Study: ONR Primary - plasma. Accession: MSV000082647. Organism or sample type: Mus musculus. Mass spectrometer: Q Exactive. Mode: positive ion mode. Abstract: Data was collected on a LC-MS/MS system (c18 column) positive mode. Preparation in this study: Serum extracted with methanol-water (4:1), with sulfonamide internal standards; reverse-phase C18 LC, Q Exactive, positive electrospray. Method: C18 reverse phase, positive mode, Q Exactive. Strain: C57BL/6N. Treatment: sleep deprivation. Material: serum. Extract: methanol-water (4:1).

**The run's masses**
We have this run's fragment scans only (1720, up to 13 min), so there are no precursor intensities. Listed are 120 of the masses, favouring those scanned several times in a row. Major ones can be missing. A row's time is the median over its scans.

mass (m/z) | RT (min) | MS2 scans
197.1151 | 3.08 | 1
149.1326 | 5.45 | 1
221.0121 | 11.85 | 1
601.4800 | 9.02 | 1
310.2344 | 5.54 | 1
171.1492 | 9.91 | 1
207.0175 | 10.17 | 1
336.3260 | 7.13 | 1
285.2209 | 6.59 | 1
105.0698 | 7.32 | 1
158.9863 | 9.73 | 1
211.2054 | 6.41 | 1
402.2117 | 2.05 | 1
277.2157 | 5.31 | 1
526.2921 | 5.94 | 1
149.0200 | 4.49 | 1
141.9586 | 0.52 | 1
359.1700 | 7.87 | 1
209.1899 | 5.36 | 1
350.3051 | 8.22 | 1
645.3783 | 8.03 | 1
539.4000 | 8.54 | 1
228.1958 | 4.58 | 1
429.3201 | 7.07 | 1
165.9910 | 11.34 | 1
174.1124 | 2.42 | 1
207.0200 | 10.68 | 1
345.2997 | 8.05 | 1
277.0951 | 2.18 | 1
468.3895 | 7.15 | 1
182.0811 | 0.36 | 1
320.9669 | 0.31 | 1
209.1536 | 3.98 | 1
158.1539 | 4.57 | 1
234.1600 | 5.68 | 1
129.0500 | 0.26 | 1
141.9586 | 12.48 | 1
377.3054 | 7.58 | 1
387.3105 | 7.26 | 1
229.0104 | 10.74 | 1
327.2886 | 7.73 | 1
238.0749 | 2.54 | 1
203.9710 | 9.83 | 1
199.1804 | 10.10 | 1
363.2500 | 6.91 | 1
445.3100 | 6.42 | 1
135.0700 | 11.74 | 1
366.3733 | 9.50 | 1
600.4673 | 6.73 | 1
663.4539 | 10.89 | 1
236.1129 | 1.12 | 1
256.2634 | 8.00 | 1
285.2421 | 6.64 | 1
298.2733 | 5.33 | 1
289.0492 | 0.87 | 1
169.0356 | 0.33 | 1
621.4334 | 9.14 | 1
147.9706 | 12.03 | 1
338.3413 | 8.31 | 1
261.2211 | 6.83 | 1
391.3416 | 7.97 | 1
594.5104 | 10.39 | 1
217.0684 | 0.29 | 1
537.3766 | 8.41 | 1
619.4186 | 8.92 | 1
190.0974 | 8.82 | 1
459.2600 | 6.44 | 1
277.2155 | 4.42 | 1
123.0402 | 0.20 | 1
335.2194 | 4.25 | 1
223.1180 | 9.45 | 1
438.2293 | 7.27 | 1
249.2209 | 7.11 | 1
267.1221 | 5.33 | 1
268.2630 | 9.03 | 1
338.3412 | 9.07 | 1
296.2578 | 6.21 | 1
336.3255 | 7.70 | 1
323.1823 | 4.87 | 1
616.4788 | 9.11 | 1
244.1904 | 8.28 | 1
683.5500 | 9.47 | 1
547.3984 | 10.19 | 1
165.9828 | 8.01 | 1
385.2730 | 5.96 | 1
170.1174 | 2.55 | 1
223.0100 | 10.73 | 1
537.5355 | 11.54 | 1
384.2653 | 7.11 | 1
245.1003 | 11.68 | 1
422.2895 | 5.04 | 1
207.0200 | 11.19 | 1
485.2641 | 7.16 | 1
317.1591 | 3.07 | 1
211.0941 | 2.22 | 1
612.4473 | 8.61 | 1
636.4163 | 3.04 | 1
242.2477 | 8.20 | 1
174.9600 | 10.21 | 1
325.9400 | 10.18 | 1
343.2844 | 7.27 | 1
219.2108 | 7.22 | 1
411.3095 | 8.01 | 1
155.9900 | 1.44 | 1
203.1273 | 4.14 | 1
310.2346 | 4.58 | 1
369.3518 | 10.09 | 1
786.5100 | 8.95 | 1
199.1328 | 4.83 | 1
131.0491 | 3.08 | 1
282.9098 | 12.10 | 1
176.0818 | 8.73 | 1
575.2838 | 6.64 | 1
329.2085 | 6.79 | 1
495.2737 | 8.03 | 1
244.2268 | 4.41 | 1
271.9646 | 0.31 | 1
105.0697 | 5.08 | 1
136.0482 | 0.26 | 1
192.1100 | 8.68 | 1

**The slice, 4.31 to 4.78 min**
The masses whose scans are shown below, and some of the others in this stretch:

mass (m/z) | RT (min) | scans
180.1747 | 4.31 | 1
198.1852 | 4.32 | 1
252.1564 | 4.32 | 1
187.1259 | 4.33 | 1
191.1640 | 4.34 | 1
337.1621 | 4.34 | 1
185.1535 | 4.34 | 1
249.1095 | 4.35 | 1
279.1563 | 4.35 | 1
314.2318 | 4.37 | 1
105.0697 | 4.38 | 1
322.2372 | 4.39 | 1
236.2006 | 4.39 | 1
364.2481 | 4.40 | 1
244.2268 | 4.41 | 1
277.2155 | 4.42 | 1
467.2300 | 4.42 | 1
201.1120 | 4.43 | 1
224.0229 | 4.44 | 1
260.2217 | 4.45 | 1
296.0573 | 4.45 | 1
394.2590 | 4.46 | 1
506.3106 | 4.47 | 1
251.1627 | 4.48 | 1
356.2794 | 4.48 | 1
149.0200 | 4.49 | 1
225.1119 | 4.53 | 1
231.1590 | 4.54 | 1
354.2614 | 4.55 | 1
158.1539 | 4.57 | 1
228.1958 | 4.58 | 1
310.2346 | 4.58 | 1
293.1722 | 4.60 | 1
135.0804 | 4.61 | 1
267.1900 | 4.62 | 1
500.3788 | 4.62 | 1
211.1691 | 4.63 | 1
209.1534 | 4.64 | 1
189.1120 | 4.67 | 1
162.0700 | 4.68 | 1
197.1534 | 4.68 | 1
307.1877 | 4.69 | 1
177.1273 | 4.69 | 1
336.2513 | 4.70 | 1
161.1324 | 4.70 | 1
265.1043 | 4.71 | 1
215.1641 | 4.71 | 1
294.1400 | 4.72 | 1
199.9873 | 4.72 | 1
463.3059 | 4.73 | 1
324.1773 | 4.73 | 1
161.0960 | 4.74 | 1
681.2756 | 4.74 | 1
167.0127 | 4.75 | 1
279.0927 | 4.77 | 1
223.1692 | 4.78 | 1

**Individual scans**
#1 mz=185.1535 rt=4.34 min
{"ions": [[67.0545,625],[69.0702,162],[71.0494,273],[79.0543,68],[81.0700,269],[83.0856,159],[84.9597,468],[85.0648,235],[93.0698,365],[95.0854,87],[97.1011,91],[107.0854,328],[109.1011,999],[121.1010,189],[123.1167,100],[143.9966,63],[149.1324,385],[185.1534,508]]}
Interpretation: Composition C11H21O2+; not identified further. (p = 1.00).
Possible structures (probability):
  0.11 undecane-2,10-dione, CC(=O)CCCCCCCC(C)=O as [M+H]+
  0.04 4,6-dihydroxy-9-methyldecan-2-one, CC(=O)CC(O)CC(O)CCC(C)C as [M+H-H2O]+
  0.85 not listed
Peak assignments:
  67.0545 C5H7+
  69.0702 C5H9+
  71.0494 C4H7O+
  79.0543 C6H7+
  81.0700 C6H9+
  83.0856 C6H11+
  85.0648 C5H9O+
  93.0698 C7H9+
  95.0854 C7H11+ (C4H10O2 lost)
  97.1011 C7H13+ (C4H8O2 lost)
  107.0854 C8H11+
  109.1011 C8H13+ (C3H8O2 lost)
  121.1010 C9H13+
  123.1167 C9H15+ (C2H6O2 lost)
  149.1324 C11H17+ (2 H2O lost)
  185.1534 precursor

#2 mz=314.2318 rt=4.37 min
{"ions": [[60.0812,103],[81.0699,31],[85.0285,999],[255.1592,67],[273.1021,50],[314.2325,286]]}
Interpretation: Fragments are those of a acylcarnitine. Mass fits CAR 10:1, C17H31NO4, as [M+H]+.
Peak assignments:
  60.0812 C3H10N+
  85.0285 C4H5O2+
  255.1592 C14H23O4+ (C3H9N lost)
  314.2325 precursor

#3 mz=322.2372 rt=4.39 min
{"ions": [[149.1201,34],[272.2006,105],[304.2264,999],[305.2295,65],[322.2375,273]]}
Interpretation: Ion C19H32NO3+, likely [M+H]+ of C19H31NO3; structure open. (p = 0.99).
Peak assignments:
  272.2006 C18H26NO+
  304.2264 C19H30NO2+ (H2O lost)
  322.2375 precursor

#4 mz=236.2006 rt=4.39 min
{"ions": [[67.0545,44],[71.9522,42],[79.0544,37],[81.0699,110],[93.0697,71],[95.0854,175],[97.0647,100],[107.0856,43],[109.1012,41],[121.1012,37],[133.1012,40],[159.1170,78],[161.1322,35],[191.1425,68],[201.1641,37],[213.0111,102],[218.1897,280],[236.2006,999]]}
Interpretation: Composition C15H26NO+; not identified further. (p = 0.99).
Peak assignments:
  67.0545 C5H7+
  79.0544 C6H7+
  81.0699 C6H9+
  93.0697 C7H9+
  95.0854 C7H11+
  97.0647 C6H9O+
  107.0856 C8H11+
  109.1012 C8H13+
  121.1012 C9H13+
  133.1012 C10H13+
  159.1170 C12H15+
  161.1322 C12H17+ (C3H9NO lost)
  191.1425 C13H19O+ (C2H7N lost)
  201.1641 C15H21+ (H2O + NH3 lost)
  218.1897 C15H24N+ (H2O lost)
  236.2006 precursor

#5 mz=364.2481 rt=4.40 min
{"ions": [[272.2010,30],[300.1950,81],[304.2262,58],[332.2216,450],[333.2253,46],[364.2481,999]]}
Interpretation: Ion C21H34NO4+, likely [M+H]+ of C21H33NO4; structure open. (p = 0.86).
Peak assignments:
  272.2010 C18H26NO+ (C3H8O3 lost)
  300.1950 C19H26NO2+
  304.2262 C19H30NO2+ (C2H4O2 lost)
  332.2216 C20H30NO3+ (CH4O lost)
  364.2481 precursor

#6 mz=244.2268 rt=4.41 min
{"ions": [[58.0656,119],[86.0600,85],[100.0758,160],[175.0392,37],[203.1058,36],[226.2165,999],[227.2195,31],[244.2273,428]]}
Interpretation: Ion C14H30NO2+, likely [M+H]+ of C14H29NO2; structure open. (p = 0.93).
Peak assignments:
  58.0656 C3H8N+
  86.0600 C4H8NO+
  100.0758 C5H10NO+
  226.2165 C14H28NO+ (H2O lost)
  244.2273 precursor

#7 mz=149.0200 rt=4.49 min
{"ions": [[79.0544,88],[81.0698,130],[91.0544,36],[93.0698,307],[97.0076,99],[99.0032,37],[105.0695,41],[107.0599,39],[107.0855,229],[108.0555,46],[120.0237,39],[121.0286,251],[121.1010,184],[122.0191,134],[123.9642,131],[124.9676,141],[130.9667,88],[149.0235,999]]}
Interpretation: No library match. No confident formula.

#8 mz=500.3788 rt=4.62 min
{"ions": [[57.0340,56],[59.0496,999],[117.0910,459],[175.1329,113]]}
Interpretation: [M+NH4]+ of C24H50O9, probably PPG (8), CC(O)COC(C)COC(C)COC(C)COC(C)COC(C)COC(C)COC(C)CO. (p = 0.72). Class: Organooxygen compounds.
Possible structures for C24H50O9 [M+NH4]+ (probability):
  0.72 PPG (8), CC(O)COC(C)COC(C)COC(C)COC(C)COC(C)COC(C)COC(C)CO
  0.06 CC(O)COC(C)COC(C)COC(C)COCC(C)OCC(C)OCC(C)OCC(C)O
  0.22 not listed
Peak assignments:
  57.0340 C3H5O+
  59.0496 C3H7O+
  117.0910 C6H13O2+
  175.1329 C9H19O3+

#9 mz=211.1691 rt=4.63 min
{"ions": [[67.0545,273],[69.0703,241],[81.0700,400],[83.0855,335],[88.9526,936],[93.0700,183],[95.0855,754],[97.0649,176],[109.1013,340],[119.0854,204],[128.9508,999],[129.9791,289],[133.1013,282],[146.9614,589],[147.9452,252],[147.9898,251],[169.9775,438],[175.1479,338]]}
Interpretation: Tentative composition C13H23O2+. Some main peaks are unassigned, so the spectrum may be mixed.

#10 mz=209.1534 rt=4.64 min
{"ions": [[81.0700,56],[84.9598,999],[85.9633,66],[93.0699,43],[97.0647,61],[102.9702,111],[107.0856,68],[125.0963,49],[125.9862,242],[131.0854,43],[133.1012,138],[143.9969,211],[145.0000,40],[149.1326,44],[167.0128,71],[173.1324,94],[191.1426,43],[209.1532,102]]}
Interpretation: Composition C13H21O2+; not identified further. A better scan would help confirm this. Some main peaks are unassigned, so the spectrum may be mixed.

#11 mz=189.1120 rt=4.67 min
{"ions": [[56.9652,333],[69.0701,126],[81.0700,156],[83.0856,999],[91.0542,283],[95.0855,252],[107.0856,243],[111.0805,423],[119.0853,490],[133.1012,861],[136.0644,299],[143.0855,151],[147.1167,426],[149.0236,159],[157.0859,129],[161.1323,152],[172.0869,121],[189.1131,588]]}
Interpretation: Tentatively Azelaic acid, O=C(O)CCCCCCCC(=O)O or a related isomer (C9H16O4, [M+H]+).

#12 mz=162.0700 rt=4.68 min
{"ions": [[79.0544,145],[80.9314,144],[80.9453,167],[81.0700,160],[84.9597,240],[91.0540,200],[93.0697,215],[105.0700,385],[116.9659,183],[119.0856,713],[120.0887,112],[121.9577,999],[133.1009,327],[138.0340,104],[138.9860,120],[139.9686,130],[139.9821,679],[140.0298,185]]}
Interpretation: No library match. No confident formula. Small ions: 81.0700 C6H9+.

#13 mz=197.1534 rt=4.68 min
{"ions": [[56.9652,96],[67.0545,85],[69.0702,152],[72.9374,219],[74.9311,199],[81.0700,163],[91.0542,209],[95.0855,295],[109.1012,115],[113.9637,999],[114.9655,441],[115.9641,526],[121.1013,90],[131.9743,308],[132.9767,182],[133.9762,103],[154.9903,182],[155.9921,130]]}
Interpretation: Tentative composition C12H21O2+. Some main peaks are unassigned, so the spectrum may be mixed.

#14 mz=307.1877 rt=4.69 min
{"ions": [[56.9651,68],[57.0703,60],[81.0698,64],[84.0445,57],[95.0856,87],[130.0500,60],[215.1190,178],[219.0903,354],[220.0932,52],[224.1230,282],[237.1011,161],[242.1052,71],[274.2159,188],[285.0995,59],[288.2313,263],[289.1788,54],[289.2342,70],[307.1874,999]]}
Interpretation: Composition C16H28NaO4+; not identified further. Another ion of the same compound would help confirm this.

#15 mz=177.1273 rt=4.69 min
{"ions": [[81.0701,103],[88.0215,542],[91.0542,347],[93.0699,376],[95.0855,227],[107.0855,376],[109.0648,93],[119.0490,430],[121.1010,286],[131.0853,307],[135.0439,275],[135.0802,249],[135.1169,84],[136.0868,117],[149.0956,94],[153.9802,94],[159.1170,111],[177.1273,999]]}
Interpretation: Composition C12H17O+; not identified further. (p = 1.00).
Peak assignments:
  81.0701 C6H9+ (C6H8O lost)
  91.0542 C7H7+ (C5H10O lost)
  93.0699 C7H9+ (C5H8O lost)
  95.0855 C7H11+ (C5H6O lost)
  107.0855 C8H11+ (C4H6O lost)
  109.0648 C7H9O+ (C5H8 lost)
  119.0490 C8H7O+ (C4H10 lost)
  121.1010 C9H13+ (C3H4O lost)
  131.0853 C10H11+ (C2H6O lost)
  135.0802 C9H11O+ (C3H6 lost)
  135.1169 C10H15+ (C2H2O lost)
  149.0956 C10H13O+ (C2H4 lost)
  159.1170 C12H15+ (H2O lost)
  177.1273 precursor

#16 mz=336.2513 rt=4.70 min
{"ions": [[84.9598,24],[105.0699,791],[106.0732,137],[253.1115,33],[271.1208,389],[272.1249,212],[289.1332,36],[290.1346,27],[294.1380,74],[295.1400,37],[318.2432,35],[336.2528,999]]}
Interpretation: Tentative composition C20H34NO3+. (p = 0.78).
Peak assignments:
  105.0699 C8H9+
  318.2432 C20H32NO2+ (H2O lost)
  336.2528 precursor

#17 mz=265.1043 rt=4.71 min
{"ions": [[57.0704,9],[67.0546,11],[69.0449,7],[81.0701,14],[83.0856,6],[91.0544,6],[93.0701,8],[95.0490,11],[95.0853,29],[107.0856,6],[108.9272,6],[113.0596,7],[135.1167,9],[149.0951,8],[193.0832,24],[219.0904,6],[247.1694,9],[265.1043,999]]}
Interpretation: Tentative composition C12H18NaO5+. A better scan would help confirm this. (p = 0.74).
Peak assignments:
  57.0704 C4H9+
  67.0546 C5H7+
  81.0701 C6H9+
  83.0856 C6H11+
  91.0544 C7H7+
  93.0701 C7H9+
  95.0490 C6H7O+
  95.0853 C7H11+
  107.0856 C8H11+
  113.0596 C6H9O2+
  135.1167 C10H15+
  149.0951 C10H13O+
  193.0832 C9H14NaO3+ (C3H4O2 lost)
  265.1043 precursor

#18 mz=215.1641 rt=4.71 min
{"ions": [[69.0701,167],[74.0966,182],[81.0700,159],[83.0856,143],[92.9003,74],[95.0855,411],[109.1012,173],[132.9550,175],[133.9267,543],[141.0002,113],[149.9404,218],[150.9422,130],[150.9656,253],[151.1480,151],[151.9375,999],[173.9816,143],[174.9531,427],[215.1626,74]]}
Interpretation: Ion C12H23O3+, likely [M+H]+ of C12H22O3; structure open. Some main peaks are unassigned, so the spectrum may be mixed.

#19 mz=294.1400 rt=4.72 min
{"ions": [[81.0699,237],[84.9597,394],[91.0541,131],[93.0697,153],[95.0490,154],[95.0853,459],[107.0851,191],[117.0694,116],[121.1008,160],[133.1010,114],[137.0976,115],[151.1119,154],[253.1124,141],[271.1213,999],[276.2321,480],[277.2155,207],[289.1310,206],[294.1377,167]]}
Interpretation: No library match. No confident formula. Small ions: 93.0697 C7H9+, 91.0541 C7H7+, 81.0699 C6H9+.

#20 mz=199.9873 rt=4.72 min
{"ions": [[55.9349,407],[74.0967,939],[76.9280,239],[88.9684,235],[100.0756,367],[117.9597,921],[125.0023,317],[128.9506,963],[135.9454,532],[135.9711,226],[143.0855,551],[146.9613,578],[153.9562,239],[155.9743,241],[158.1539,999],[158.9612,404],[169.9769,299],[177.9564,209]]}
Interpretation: Likely inorganic or metal-containing ion. (p = 0.80)

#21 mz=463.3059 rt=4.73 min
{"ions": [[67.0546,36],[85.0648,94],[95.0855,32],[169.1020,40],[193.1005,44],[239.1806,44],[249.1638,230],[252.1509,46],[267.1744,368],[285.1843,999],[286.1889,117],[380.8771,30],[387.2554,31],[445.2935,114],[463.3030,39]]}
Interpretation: Ion C27H43O6+, likely [M+H]+ of C27H42O6; structure open. (p = 0.87). Class: Steroids and steroid derivatives.
Peak assignments:
  85.0648 C5H9O+
  169.1020 C13H13+
  193.1005 C15H13+
  249.1638 C19H21+
  285.1843 C19H25O2+
  445.2935 C27H41O5+ (H2O lost)
  463.3030 precursor

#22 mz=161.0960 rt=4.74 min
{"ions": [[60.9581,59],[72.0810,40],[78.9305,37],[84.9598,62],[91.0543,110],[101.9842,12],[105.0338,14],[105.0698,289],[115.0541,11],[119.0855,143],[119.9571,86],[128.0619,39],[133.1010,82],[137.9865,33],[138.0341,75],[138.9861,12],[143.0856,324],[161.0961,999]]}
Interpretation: Composition C11H13O+; not identified further. (p = 1.00).
Peak assignments:
  91.0543 C7H7+ (C4H6O lost)
  105.0338 C7H5O+ (C4H8 lost)
  105.0698 C8H9+ (C3H4O lost)
  119.0855 C9H11+ (C2H2O lost)
  128.0619 C10H8+•
  133.1010 C10H13+ (CO lost)
  143.0856 C11H11+ (H2O lost)
  161.0961 precursor

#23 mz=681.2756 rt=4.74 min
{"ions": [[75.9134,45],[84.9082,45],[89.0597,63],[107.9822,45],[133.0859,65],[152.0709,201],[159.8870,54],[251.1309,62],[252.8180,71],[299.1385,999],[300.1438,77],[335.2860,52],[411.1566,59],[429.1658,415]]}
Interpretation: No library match. No confident formula. Small ions: 152.0709 C8H10NO2+, 133.0859 C6H13O3+, 89.0597 C4H9O2+.

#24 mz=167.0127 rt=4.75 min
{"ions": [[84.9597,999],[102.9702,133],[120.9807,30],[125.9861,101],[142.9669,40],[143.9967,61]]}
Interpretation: Likely inorganic or metal-containing ion. (p = 0.80)

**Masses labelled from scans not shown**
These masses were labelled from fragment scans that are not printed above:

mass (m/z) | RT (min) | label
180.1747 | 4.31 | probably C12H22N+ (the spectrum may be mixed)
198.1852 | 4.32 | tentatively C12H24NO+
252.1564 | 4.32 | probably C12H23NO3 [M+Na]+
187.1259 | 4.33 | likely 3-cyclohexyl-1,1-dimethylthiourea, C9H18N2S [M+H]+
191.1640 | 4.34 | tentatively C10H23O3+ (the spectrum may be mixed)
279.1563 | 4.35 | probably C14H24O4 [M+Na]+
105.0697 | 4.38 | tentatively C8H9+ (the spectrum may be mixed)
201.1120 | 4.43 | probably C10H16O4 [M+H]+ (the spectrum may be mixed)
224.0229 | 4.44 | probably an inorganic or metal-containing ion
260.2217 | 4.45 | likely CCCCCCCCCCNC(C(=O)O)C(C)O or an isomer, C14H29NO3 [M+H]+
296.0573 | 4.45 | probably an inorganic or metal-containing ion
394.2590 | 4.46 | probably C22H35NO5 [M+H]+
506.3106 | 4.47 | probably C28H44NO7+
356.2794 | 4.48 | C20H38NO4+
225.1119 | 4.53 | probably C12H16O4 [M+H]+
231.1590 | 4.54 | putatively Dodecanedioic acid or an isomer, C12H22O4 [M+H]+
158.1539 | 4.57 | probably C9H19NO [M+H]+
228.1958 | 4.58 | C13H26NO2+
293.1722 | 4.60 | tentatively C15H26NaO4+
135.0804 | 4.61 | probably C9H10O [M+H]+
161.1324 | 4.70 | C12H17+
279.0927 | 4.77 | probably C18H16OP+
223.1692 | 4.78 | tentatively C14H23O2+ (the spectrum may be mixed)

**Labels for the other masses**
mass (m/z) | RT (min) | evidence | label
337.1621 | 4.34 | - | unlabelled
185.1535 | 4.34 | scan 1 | C11H21O2+
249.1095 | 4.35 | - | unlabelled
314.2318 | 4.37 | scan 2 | CAR 10:1, C17H31NO4 [M+H]+
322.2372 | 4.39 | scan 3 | probably C19H31NO3 [M+H]+
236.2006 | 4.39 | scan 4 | C15H26NO+
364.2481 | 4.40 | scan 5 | probably C21H33NO4 [M+H]+
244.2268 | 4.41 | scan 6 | probably C14H29NO2 [M+H]+
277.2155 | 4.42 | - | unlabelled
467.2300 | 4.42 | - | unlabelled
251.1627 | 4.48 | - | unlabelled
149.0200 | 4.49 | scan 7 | unlabelled
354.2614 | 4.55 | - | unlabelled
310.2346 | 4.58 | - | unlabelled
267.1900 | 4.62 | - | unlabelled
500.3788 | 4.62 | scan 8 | likely PPG (8), C24H50O9 [M+NH4]+, usually a lab contaminant
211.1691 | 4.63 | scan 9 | tentatively C13H23O2+ (the spectrum may be mixed)
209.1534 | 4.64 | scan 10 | probably C13H21O2+ (the spectrum may be mixed)
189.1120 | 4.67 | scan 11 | tentatively Azelaic acid or an isomer, C9H16O4 [M+H]+
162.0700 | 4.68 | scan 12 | unlabelled
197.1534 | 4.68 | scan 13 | tentatively C12H21O2+ (the spectrum may be mixed)
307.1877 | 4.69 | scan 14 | probably C16H28NaO4+
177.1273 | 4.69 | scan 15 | C12H17O+
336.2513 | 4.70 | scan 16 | tentatively C20H34NO3+
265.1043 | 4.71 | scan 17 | tentatively C12H18NaO5+
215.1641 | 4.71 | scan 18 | probably C12H22O3 [M+H]+ (the spectrum may be mixed)
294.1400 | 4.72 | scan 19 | unlabelled
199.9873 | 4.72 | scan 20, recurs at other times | probably an inorganic or metal-containing ion (perhaps background, or a peak's tail)
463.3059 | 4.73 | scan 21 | probably C27H42O6 [M+H]+
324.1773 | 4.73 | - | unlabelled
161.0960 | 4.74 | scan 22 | C11H13O+
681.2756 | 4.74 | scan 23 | unlabelled
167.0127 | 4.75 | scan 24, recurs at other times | probably an inorganic or metal-containing ion (perhaps background, or a peak's tail)